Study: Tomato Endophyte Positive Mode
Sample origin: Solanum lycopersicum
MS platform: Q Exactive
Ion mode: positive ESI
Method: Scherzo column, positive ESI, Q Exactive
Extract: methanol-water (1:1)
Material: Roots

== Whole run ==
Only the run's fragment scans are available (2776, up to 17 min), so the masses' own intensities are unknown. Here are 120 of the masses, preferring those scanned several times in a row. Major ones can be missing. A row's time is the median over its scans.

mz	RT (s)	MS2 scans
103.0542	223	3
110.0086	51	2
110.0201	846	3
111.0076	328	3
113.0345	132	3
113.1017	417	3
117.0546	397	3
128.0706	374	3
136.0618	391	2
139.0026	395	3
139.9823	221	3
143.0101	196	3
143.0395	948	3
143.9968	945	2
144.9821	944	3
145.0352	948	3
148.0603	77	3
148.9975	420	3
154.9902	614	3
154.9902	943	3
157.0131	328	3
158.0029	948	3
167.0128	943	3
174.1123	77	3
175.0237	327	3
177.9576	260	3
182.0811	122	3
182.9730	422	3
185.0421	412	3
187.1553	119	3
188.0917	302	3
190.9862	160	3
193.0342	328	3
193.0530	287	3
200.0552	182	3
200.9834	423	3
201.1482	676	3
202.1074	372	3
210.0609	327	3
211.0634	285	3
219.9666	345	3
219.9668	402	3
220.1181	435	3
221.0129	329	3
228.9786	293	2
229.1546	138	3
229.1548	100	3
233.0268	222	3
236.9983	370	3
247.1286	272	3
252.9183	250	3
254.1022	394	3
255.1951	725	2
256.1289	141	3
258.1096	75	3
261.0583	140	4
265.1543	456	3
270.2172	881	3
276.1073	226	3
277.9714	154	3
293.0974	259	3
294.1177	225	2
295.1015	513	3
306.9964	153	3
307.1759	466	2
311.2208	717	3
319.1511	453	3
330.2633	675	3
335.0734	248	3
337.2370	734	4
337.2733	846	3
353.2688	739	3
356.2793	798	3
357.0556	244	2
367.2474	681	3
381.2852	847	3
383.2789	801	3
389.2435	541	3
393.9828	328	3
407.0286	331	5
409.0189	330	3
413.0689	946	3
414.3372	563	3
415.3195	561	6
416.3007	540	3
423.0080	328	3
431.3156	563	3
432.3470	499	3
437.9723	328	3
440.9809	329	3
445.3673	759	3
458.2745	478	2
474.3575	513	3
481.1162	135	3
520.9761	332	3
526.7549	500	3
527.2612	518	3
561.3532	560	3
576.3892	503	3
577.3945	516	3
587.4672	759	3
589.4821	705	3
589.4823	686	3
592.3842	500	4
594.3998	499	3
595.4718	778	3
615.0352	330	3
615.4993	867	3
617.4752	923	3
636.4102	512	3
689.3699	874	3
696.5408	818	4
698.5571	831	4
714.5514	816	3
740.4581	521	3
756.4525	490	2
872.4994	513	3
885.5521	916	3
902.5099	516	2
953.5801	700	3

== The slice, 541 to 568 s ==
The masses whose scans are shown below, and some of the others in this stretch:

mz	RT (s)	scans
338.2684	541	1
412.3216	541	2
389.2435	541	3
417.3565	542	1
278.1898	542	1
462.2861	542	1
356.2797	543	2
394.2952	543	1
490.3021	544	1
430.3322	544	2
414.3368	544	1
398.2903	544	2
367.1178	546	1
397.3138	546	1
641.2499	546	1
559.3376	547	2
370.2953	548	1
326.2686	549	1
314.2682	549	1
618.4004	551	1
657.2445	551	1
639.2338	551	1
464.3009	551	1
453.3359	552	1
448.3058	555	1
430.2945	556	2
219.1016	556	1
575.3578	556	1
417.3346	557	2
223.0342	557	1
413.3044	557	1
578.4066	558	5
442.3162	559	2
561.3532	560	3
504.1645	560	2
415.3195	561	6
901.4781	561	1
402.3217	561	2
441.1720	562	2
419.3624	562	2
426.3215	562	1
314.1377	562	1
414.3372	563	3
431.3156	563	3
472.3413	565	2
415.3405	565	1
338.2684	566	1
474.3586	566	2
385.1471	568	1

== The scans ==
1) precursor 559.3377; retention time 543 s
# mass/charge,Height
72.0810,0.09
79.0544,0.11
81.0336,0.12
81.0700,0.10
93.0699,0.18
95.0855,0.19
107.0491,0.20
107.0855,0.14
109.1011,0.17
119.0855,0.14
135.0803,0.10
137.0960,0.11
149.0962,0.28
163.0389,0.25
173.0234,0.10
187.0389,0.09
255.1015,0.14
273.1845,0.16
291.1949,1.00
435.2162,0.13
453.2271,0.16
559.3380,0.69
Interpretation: Best ion formula, uncertain: C31H47N2O7+. (p = 0.63).
Assigned peaks: 72.0810 C4H10N+; 79.0544 C6H7+; 81.0336 C5H5O+; 81.0700 C6H9+; 93.0699 C7H9+; 95.0855 C7H11+; 107.0491 C7H7O+; 107.0855 C8H11+; 109.1011 C8H13+; 119.0855 C9H11+; 135.0803 C9H11O+; 137.0960 C9H13O+; 149.0962 C10H13O+; 163.0389 C9H7O3+; 187.0389 C11H7O3+; 255.1015 C16H15O3+; 273.1845 C18H25O2+; 291.1949 C18H27O3+; 559.3380 precursor

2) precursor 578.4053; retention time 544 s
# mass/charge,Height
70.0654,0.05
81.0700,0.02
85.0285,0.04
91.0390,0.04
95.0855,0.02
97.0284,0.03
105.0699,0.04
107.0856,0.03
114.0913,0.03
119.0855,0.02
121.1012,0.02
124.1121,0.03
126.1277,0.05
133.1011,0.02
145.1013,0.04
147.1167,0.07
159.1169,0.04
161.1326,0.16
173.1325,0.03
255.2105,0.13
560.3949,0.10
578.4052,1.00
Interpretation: The ion is C33H56NO7+. (p = 1.00).
Assigned peaks: 70.0654 C4H8N+; 81.0700 C6H9+; 85.0285 C4H5O2+; 91.0390 C3H7O3+; 95.0855 C7H11+; 97.0284 C5H5O2+; 105.0699 C8H9+; 107.0856 C8H11+; 114.0913 C6H12NO+; 119.0855 C9H11+; 121.1012 C9H13+; 124.1121 C8H14N+; 126.1277 C8H16N+; 133.1011 C10H13+; 145.1013 C11H13+; 147.1167 C11H15+; 159.1169 C12H15+; 161.1326 C12H17+; 173.1325 C13H17+; 255.2105 C19H27+; 560.3949 C33H54NO6+ (H2O lost); 578.4052 precursor

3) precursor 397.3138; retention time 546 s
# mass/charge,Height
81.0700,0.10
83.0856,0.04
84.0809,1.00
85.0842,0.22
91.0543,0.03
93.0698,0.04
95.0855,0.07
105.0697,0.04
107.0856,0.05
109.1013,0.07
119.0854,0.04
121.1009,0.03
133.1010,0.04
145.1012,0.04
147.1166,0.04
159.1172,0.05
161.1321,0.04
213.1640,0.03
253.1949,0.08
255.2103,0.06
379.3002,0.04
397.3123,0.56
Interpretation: Small ions: 159.1172 C12H15+, 109.1013 C8H13+, 107.0856 C8H11+, 95.0855 C7H11+, 84.0809 C5H10N+, 81.0700 C6H9+. Often a marker: 84.0809 (lysine or pipecolate immonium); isomers are possible.

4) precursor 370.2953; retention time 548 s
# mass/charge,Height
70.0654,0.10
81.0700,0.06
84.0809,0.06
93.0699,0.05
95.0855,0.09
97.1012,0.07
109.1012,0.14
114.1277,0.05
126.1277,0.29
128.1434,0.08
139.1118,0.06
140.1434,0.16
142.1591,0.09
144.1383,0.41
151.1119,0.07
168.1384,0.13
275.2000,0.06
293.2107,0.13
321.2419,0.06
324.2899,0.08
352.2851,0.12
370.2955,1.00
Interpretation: The ion is C21H40NO4+. (p = 0.99).
Assigned peaks: 70.0654 C4H8N+; 81.0700 C6H9+; 84.0809 C5H10N+; 93.0699 C7H9+; 95.0855 C7H11+; 97.1012 C7H13+; 109.1012 C8H13+; 114.1277 C7H16N+; 126.1277 C8H16N+; 128.1434 C8H18N+; 139.1118 C9H15O+; 140.1434 C9H18N+; 142.1591 C9H20N+; 144.1383 C8H18NO+; 151.1119 C10H15O+; 168.1384 C10H18NO+; 275.2000 C18H27O2+; 293.2107 C18H29O3+; 321.2419 C20H33O3+; 324.2899 C20H38NO2+ (CH2O2 lost); 352.2851 C21H38NO3+ (H2O lost); 370.2955 precursor

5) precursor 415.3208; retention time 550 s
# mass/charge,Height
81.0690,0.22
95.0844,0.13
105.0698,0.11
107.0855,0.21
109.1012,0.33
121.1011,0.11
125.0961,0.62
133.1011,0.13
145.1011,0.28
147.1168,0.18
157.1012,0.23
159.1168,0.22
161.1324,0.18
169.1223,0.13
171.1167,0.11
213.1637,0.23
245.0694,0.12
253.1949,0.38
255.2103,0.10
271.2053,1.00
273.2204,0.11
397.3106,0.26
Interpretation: The ion is C27H43O3+. (p = 1.00).
Possible structures for C27H42O3 [M+H]+ (probability): Pseudodiosgenin, CC1=C(CCC(C)CO)OC2CC3C4CC=C5CC(O)CCC5(C)C4CCC3(C)C12 (5%); CC1CCC2(OC1)OC1CC3C4CC=C5CC(O)CCC5(C)C4CCC3C1(C)C2C (5%); other (90%)
Assigned peaks: 81.0690 C6H9+; 105.0698 C8H9+; 107.0855 C8H11+; 109.1012 C8H13+; 121.1011 C9H13+; 125.0961 C8H13O+; 133.1011 C10H13+; 145.1011 C11H13+; 147.1168 C11H15+; 157.1012 C12H13+; 159.1168 C12H15+; 161.1324 C12H17+; 169.1223 C10H17O2+; 171.1167 C13H15+; 213.1637 C16H21+; 253.1949 C19H25+; 255.2103 C19H27+; 271.2053 C19H27O+; 273.2204 C19H29O+; 397.3106 C27H41O2+ (H2O lost)

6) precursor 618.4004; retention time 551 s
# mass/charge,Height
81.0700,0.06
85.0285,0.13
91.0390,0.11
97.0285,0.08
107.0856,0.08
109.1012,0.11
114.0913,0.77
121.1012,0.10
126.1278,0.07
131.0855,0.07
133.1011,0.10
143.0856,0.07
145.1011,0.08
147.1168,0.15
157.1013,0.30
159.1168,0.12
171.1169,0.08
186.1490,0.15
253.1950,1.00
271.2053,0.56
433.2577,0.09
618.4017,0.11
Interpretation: Ion C35H56NO8+, likely [M+H]+ of C35H55NO8; structure open. (p = 0.98).
Possible structures for C35H55NO8 [M+H]+ (probability): CC(=O)N1CC(C)CCC12OC1CC3C4CC=C5CC(OC6OC(CO)C(O)C(O)C6O)CCC5(C)C4CCC3(C)C1C2C (in silico) (21%); other (79%)
Assigned peaks: 81.0700 C6H9+; 85.0285 C4H5O2+; 91.0390 C3H7O3+; 97.0285 C5H5O2+; 107.0856 C8H11+; 109.1012 C8H13+; 114.0913 C6H12NO+; 121.1012 C9H13+; 126.1278 C8H16N+; 131.0855 C10H11+; 133.1011 C10H13+; 143.0856 C11H11+; 145.1011 C11H13+; 147.1168 C11H15+; 157.1013 C12H13+; 159.1168 C12H15+; 171.1169 C13H15+; 186.1490 C10H20NO2+; 253.1950 C19H25+; 271.2053 C19H27O+; 433.2577 C25H37O6+; 618.4017 precursor

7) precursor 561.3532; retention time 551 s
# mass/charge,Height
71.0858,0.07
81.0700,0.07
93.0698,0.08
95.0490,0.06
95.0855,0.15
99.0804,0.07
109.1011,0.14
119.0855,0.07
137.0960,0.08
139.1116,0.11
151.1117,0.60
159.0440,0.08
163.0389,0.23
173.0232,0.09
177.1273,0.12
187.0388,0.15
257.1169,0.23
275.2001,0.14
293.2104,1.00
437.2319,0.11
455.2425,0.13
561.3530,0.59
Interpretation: Tentative formulas, best first: C31H49N2O7+ 0.88. Assuming C31H49N2O7+: assigned ions: 293.2104 C18H29O3+, 275.2001 C18H27O2+, 257.1169 C16H17O3+, 187.0388 C11H7O3+, 177.1273 C12H17O+, 163.0389 C9H7O3+, 159.0440 C10H7O2+, 151.1117 C10H15O+, 139.1116 C9H15O+, 137.0960 C9H13O+, 119.0855 C9H11+, 109.1011 C8H13+, 99.0804 C6H11O+, 95.0855 C7H11+, 95.0490 C6H7O+, 93.0698 C7H9+, 81.0700 C6H9+, 71.0858 C5H11+.

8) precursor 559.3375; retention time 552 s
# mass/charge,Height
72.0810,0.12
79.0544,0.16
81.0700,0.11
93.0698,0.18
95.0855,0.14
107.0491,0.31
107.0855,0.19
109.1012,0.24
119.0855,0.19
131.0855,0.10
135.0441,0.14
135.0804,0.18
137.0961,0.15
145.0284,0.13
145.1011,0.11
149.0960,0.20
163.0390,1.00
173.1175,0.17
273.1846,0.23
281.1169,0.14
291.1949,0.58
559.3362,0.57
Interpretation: Best ion formula, uncertain: C31H47N2O7+. (p = 0.63).
Assigned peaks: 72.0810 C4H10N+; 79.0544 C6H7+; 81.0700 C6H9+; 93.0698 C7H9+; 95.0855 C7H11+; 107.0491 C7H7O+; 107.0855 C8H11+; 109.1012 C8H13+; 119.0855 C9H11+; 131.0855 C10H11+; 135.0441 C8H7O2+; 135.0804 C9H11O+; 137.0961 C9H13O+; 145.0284 C9H5O2+; 145.1011 C11H13+; 149.0960 C10H13O+; 163.0390 C9H7O3+; 173.1175 C9H17O3+; 273.1846 C18H25O2+; 281.1169 C18H17O3+; 291.1949 C18H27O3+; 559.3362 precursor

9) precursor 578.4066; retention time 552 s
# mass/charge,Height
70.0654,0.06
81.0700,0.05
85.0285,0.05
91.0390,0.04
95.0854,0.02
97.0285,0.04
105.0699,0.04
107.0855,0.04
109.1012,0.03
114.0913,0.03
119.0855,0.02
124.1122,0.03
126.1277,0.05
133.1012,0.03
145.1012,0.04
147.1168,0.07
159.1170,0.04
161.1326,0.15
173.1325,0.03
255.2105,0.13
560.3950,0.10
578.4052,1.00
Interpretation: Best ion formula, uncertain: C33H56NO7+. (p = 0.80).
Possible structures for C33H55NO7 [M+H]+ (probability): CC1CCC2(NC1)OC1CC3C4CCC5CC(OC6OC(CO)C(O)C(O)C6O)CCC5(C)C4CCC3(C)C1C2C (40%); Capsicastrine, CC1CCC(C(C)C2C(O)CC3C4CC=C5CC(OC6OC(CO)C(O)C(O)C6O)CCC5(C)C4CCC32C)NC1 (6%); other (54%)
Assigned peaks: 70.0654 C4H8N+; 81.0700 C6H9+; 85.0285 C4H5O2+; 91.0390 C3H7O3+; 95.0854 C7H11+; 97.0285 C5H5O2+; 105.0699 C8H9+; 107.0855 C8H11+; 109.1012 C8H13+; 114.0913 C6H12NO+; 119.0855 C9H11+; 124.1122 C8H14N+; 126.1277 C8H16N+; 133.1012 C10H13+; 145.1012 C11H13+; 147.1168 C11H15+; 159.1170 C12H15+; 161.1326 C12H17+; 173.1325 C13H17+; 255.2105 C19H27+; 560.3950 C33H54NO6+ (H2O lost); 578.4052 precursor

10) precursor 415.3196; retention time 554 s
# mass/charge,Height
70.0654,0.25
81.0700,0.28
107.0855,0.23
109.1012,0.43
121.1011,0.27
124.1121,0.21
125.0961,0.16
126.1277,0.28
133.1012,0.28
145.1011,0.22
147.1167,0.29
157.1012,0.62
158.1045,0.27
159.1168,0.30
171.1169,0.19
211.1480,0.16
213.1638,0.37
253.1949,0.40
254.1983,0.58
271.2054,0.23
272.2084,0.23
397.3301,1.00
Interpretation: Small ions: 171.1169 C13H15+, 159.1168 C12H15+, 157.1012 C12H13+, 147.1167 C11H15+, 145.1011 C11H13+, 133.1012 C10H13+, 126.1277 C8H16N+, 125.0961 C8H13O+, 124.1121 C8H14N+, 121.1011 C9H13+, 109.1012 C8H13+, 107.0855 C8H11+, 81.0700 C6H9+, 70.0654 C4H8N+. Often a marker: 70.0654 (proline immonium); isomers are possible.

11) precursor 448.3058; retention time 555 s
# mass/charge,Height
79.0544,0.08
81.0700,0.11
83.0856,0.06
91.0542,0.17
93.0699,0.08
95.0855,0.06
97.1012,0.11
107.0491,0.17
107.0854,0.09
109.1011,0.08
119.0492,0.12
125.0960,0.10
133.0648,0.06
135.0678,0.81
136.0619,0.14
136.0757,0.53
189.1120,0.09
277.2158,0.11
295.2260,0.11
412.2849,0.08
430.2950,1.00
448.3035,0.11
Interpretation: The ion is C26H42NO5+. (p = 0.99).
Assigned peaks: 79.0544 C6H7+; 81.0700 C6H9+; 83.0856 C6H11+; 91.0542 C7H7+; 93.0699 C7H9+; 95.0855 C7H11+; 97.1012 C7H13+; 107.0491 C7H7O+; 107.0854 C8H11+; 109.1011 C8H13+; 119.0492 C8H7O+; 125.0960 C8H13O+; 133.0648 C9H9O+; 135.0678 C8H9NO+•; 136.0757 C8H10NO+; 189.1120 C9H17O4+; 277.2158 C18H29O2+; 295.2260 C18H31O3+; 412.2849 C26H38NO3+ (2 H2O lost); 430.2950 C26H40NO4+ (H2O lost); 448.3035 precursor

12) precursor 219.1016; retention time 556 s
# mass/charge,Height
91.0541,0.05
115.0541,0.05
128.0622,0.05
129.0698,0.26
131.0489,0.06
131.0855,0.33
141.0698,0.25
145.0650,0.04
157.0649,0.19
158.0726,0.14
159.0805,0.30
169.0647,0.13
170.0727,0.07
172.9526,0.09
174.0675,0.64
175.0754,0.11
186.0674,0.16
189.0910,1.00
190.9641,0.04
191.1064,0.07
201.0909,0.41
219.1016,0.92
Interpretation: The ion is C13H15O3+. (p = 1.00).
Assigned peaks: 91.0541 C7H7+; 115.0541 C9H7+; 129.0698 C10H9+ (C3H6O3 lost); 131.0489 C9H7O+ (C4H8O2 lost); 131.0855 C10H11+ (C3H4O3 lost); 141.0698 C11H9+ (C2H6O3 lost); 145.0650 C10H9O+ (C3H6O2 lost); 157.0649 C11H9O+ (C2H6O2 lost); 158.0726 C11H10O+•; 159.0805 C11H11O+ (C2H4O2 lost); 169.0647 C12H9O+; 174.0675 C11H10O2+•; 175.0754 C11H11O2+ (C2H4O lost); 186.0674 C12H10O2+•; 189.0910 C12H13O2+ (CH2O lost); 191.1064 C12H15O2+ (CO lost); 201.0909 C13H13O2+ (H2O lost); 219.1016 precursor

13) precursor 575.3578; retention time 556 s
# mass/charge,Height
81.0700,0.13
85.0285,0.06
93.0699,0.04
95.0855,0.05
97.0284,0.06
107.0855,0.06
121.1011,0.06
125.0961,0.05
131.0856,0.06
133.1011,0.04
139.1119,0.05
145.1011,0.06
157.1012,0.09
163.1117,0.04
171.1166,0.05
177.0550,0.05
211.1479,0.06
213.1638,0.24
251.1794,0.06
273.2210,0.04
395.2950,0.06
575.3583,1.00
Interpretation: The ion is C33H51O8+. (p = 0.93).
Possible structures (probability): floribundasaponin A, CC1CCC2(OC1)OC1CC3C4CC=C5CC(OC6OC(CO)C(O)C(O)C6O)CCC5(C)C4CCC3(C)C1(O)C2C as [M+H-H2O]+ (7%); CC1=C(CCC(C)COC2OC(CO)C(O)C(O)C2O)OC2CC3C4CCC5=CC(=O)CCC5(C)C4CCC3(C)C12 as [M+H]+ (3%); CC1CCC2(OC1)OC1C=C3C4CC=C5CC(OC6OC(CO)C(O)C(O)C6O)CCC5(C)C4CCC3(C)C1C2C as [M+H]+ (in silico) (3%); other (87%)
Assigned peaks: 81.0700 C6H9+; 85.0285 C4H5O2+; 93.0699 C7H9+; 95.0855 C7H11+; 97.0284 C5H5O2+; 107.0855 C8H11+; 121.1011 C9H13+; 125.0961 C8H13O+; 131.0856 C10H11+; 133.1011 C10H13+; 139.1119 C9H15O+; 145.1011 C11H13+; 157.1012 C12H13+; 163.1117 C11H15O+; 171.1166 C13H15+; 177.0550 C10H9O3+; 211.1479 C16H19+; 213.1638 C16H21+; 251.1794 C19H23+; 273.2210 C19H29O+; 395.2950 C27H39O2+; 575.3583 precursor

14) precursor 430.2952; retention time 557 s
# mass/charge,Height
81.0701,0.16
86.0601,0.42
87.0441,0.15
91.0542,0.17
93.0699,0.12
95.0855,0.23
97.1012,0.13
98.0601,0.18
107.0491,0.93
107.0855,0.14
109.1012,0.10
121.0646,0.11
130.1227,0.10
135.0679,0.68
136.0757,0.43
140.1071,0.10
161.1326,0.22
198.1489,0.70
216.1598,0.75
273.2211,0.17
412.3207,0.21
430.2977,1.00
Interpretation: The ion is C26H40NO4+. (p = 0.97).
Assigned peaks: 81.0701 C6H9+; 86.0601 C4H8NO+; 87.0441 C4H7O2+; 91.0542 C7H7+; 93.0699 C7H9+; 95.0855 C7H11+; 97.1012 C7H13+; 98.0601 C5H8NO+; 107.0491 C7H7O+; 107.0855 C8H11+; 109.1012 C8H13+; 121.0646 C8H9O+; 130.1227 C7H16NO+; 135.0679 C8H9NO+•; 136.0757 C8H10NO+; 140.1071 C8H14NO+; 161.1326 C12H17+; 198.1489 C11H20NO2+; 216.1598 C11H22NO3+; 273.2211 C19H29O+; 430.2977 precursor

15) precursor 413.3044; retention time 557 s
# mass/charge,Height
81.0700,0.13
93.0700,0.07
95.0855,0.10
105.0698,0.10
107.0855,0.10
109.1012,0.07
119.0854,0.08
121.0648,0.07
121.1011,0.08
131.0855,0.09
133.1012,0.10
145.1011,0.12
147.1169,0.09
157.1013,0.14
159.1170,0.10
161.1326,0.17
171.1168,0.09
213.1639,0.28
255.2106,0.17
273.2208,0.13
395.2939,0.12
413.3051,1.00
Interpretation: Mass differences fit H2O to 395.2939. Small ions: 171.1168 C13H15+, 161.1326 C12H17+, 159.1170 C12H15+, 157.1013 C12H13+, 147.1169 C11H15+, 145.1011 C11H13+, 133.1012 C10H13+, 131.0855 C10H11+, 121.1011 C9H13+, 121.0648 C8H9O+, 119.0854 C9H11+, 109.1012 C8H13+, 107.0855 C8H11+, 105.0698 C8H9+, 95.0855 C7H11+, 93.0700 C7H9+, 81.0700 C6H9+.

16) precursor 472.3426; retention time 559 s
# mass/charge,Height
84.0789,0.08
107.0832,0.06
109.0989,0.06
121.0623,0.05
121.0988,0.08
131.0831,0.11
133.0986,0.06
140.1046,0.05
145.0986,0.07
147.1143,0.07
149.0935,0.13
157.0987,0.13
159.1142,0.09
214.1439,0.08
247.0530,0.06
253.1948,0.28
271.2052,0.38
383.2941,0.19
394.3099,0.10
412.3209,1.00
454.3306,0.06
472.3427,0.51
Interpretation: The ion is C29H46NO4+. (p = 1.00).
Assigned peaks: 214.1439 C11H20NO3+; 253.1948 C19H25+; 271.2052 C19H27O+; 383.2941 C26H39O2+ (C3H7NO2 lost); 394.3099 C27H40NO+ (C2H6O3 lost); 412.3209 C27H42NO2+ (C2H4O2 lost); 454.3306 C29H44NO3+ (H2O lost); 472.3427 precursor

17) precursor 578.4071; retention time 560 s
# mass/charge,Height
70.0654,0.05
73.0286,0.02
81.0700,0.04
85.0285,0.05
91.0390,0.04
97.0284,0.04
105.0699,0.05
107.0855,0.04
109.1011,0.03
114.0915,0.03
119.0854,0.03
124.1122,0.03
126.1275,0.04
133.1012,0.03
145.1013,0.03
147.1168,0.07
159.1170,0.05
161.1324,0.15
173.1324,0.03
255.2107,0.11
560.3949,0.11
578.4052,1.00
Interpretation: Ion C33H56NO7+, likely [M+H]+ of C33H55NO7; structure open. (p = 0.99).
Possible structures for C33H55NO7 [M+H]+ (probability): CC1CCC2(NC1)OC1CC3C4CCC5CC(OC6OC(CO)C(O)C(O)C6O)CCC5(C)C4CCC3(C)C1C2C (46%); other (54%)
Assigned peaks: 70.0654 C4H8N+; 73.0286 C3H5O2+; 81.0700 C6H9+; 85.0285 C4H5O2+; 91.0390 C3H7O3+; 97.0284 C5H5O2+; 105.0699 C8H9+; 107.0855 C8H11+; 109.1011 C8H13+; 114.0915 C6H12NO+; 119.0854 C9H11+; 124.1122 C8H14N+; 126.1275 C8H16N+; 133.1012 C10H13+; 145.1013 C11H13+; 147.1168 C11H15+; 159.1170 C12H15+; 161.1324 C12H17+; 173.1324 C13H17+; 255.2107 C19H27+; 560.3949 C33H54NO6+ (H2O lost); 578.4052 precursor

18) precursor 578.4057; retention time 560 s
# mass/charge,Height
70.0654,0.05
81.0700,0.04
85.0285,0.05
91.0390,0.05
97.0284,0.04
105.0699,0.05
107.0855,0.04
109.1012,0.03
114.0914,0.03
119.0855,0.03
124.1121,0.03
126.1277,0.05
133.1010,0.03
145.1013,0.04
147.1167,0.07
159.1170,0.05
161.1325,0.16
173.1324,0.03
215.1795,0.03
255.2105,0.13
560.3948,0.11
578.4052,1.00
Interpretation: The ion is C33H56NO7+. (p = 0.99). Likely class: Steroids and steroid derivatives.
Assigned peaks: 70.0654 C4H8N+; 81.0700 C6H9+; 85.0285 C4H5O2+; 91.0390 C3H7O3+; 97.0284 C5H5O2+; 105.0699 C8H9+; 107.0855 C8H11+; 109.1012 C8H13+; 114.0914 C6H12NO+; 119.0855 C9H11+; 124.1121 C8H14N+; 126.1277 C8H16N+; 133.1010 C10H13+; 145.1013 C11H13+; 147.1167 C11H15+; 159.1170 C12H15+; 161.1325 C12H17+; 173.1324 C13H17+; 215.1795 C16H23+; 255.2105 C19H27+; 560.3948 C33H54NO6+ (H2O lost); 578.4052 precursor

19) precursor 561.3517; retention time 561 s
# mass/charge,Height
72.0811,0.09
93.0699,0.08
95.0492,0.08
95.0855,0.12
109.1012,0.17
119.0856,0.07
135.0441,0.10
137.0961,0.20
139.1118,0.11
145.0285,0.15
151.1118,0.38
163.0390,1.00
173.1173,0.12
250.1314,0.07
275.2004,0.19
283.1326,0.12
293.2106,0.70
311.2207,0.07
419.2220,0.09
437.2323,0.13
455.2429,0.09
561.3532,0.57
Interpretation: Tentative formulas, best first: C31H49N2O7+ 0.62. Assuming C31H49N2O7+: fragment formulas: 311.2207 C18H31O4+, 293.2106 C18H29O3+, 283.1326 C18H19O3+, 275.2004 C18H27O2+, 173.1173 C9H17O3+, 163.0390 C9H7O3+, 151.1118 C10H15O+, 145.0285 C9H5O2+, 139.1118 C9H15O+, 137.0961 C9H13O+, 135.0441 C8H7O2+, 119.0856 C9H11+, 109.1012 C8H13+, 95.0855 C7H11+, 95.0492 C6H7O+, 93.0699 C7H9+, 72.0811 C4H10N+.

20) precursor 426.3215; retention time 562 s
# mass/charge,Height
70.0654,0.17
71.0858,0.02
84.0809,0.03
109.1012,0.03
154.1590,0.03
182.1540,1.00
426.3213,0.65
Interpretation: Best ion formula, uncertain: C24H44NO5+. (p = 0.58).
Assigned peaks: 70.0654 C4H8N+; 182.1540 C11H20NO+; 426.3213 precursor

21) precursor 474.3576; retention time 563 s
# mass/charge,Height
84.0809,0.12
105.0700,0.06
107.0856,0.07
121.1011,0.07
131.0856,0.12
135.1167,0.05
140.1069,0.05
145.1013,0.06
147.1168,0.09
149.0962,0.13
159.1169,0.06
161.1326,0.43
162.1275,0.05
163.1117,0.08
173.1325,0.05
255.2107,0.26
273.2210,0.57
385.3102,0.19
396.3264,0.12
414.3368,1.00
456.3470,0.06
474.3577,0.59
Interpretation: The ion is C29H48NO4+. (p = 1.00).
Assigned peaks: 84.0809 C5H10N+; 105.0700 C8H9+; 107.0856 C8H11+; 121.1011 C9H13+; 131.0856 C10H11+; 135.1167 C10H15+; 140.1069 C8H14NO+; 145.1013 C11H13+; 147.1168 C11H15+; 149.0962 C10H13O+; 159.1169 C12H15+; 161.1326 C12H17+; 162.1275 C11H16N+; 163.1117 C11H15O+; 173.1325 C13H17+; 255.2107 C19H27+; 273.2210 C19H29O+; 385.3102 C26H41O2+ (C3H7NO2 lost); 396.3264 C27H42NO+ (C2H6O3 lost); 414.3368 C27H44NO2+ (C2H4O2 lost); 456.3470 C29H46NO3+ (H2O lost); 474.3577 precursor

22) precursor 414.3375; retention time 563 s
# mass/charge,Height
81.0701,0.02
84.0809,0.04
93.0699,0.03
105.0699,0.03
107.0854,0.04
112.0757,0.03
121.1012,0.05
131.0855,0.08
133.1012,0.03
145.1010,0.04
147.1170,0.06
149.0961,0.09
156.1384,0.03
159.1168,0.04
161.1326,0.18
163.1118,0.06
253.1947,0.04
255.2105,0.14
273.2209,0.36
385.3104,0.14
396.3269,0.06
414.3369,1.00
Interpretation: The ion is C27H44NO2+. (p = 1.00).
Assigned peaks: 81.0701 C6H9+; 84.0809 C5H10N+; 93.0699 C7H9+; 105.0699 C8H9+; 107.0854 C8H11+; 112.0757 C6H10NO+; 121.1012 C9H13+; 131.0855 C10H11+; 133.1012 C10H13+; 145.1010 C11H13+; 147.1170 C11H15+; 149.0961 C10H13O+; 156.1384 C9H18NO+; 159.1168 C12H15+; 161.1326 C12H17+; 163.1118 C11H15O+; 253.1947 C19H25+; 255.2105 C19H27+; 273.2209 C19H29O+; 385.3104 C26H41O2+ (CH3N lost); 396.3269 C27H42NO+ (H2O lost); 414.3369 precursor

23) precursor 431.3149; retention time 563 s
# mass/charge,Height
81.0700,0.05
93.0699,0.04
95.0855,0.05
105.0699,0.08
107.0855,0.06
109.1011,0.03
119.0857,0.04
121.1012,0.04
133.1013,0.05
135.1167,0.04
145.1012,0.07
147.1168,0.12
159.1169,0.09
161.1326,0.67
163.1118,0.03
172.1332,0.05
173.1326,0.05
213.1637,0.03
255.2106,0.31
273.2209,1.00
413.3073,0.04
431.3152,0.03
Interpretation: Ion C27H43O4+, likely [M+H]+ of C27H42O4; structure open. (p = 0.94). Likely class: Steroids and steroid derivatives.
Assigned peaks: 81.0700 C6H9+; 95.0855 C7H11+; 105.0699 C8H9+; 107.0855 C8H11+; 119.0857 C9H11+; 121.1012 C9H13+; 133.1013 C10H13+; 135.1167 C10H15+; 145.1012 C11H13+; 147.1168 C11H15+; 159.1169 C12H15+; 161.1326 C12H17+; 173.1326 C13H17+; 255.2106 C19H27+; 273.2209 C19H29O+; 431.3152 precursor

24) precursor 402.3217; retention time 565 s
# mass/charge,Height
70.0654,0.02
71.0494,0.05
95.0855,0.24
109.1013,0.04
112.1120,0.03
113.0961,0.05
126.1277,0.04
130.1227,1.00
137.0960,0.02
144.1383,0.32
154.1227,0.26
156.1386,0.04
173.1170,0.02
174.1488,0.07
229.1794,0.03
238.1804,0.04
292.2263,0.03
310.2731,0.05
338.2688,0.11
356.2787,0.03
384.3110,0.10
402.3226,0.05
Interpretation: Ion C22H44NO5+, likely [M+H]+ of C22H43NO5; structure open. (p = 0.90).
Assigned peaks: 71.0494 C4H7O+; 95.0855 C7H11+; 113.0961 C7H13O+; 126.1277 C8H16N+; 130.1227 C7H16NO+; 144.1383 C8H18NO+; 154.1227 C9H16NO+; 174.1488 C9H20NO2+; 310.2731 C19H36NO2+ (C3H8O3 lost); 338.2688 C20H36NO3+; 384.3110 C22H42NO4+ (H2O lost); 402.3226 precursor

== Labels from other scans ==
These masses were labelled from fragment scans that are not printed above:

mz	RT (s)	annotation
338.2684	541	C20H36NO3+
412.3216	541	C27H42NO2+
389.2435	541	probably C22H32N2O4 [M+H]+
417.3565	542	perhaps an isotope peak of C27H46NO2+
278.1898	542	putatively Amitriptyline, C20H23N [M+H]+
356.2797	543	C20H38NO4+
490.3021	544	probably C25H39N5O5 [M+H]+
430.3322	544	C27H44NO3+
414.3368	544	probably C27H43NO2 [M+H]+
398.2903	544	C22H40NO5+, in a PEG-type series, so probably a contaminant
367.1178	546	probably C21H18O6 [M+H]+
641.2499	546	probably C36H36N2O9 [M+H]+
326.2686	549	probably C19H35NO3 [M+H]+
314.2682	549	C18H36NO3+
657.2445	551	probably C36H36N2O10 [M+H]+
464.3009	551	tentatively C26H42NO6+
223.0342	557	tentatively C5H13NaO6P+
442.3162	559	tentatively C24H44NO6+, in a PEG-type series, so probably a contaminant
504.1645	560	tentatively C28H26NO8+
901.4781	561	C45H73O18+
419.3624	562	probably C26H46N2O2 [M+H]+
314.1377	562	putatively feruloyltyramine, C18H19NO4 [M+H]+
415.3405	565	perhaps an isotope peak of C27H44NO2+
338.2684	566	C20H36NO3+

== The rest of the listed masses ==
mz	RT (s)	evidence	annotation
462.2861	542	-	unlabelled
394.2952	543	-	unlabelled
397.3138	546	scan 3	unlabelled
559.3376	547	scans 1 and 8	tentatively C31H47N2O7+
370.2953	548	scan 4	C21H40NO4+
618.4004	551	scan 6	probably C35H55NO8 [M+H]+
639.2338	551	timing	probably [M+H-H2O]+ of the molecule that gives 657.2445 (C36H36N2O10)
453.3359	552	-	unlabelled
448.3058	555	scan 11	C26H42NO5+
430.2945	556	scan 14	C26H40NO4+
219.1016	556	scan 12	C13H15O3+
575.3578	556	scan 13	C33H51O8+
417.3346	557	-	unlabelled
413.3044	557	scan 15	unlabelled
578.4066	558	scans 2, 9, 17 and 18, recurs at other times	probably C33H55NO7 [M+H]+ (perhaps background, or a peak's tail)
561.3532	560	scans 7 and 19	unlabelled
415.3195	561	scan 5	C27H43O3+
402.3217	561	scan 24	probably C22H43NO5 [M+H]+
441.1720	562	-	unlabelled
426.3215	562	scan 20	tentatively C24H44NO5+
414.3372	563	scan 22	C27H44NO2+
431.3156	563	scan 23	probably C27H42O4 [M+H]+
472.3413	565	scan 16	C29H46NO4+
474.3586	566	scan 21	C29H48NO4+
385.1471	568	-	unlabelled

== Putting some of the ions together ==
- At 551 s, 2 masses probably come from one molecule, C36H36N2O10: 657.2445 [M+H]+ and 639.2338 [M+H-H2O]+.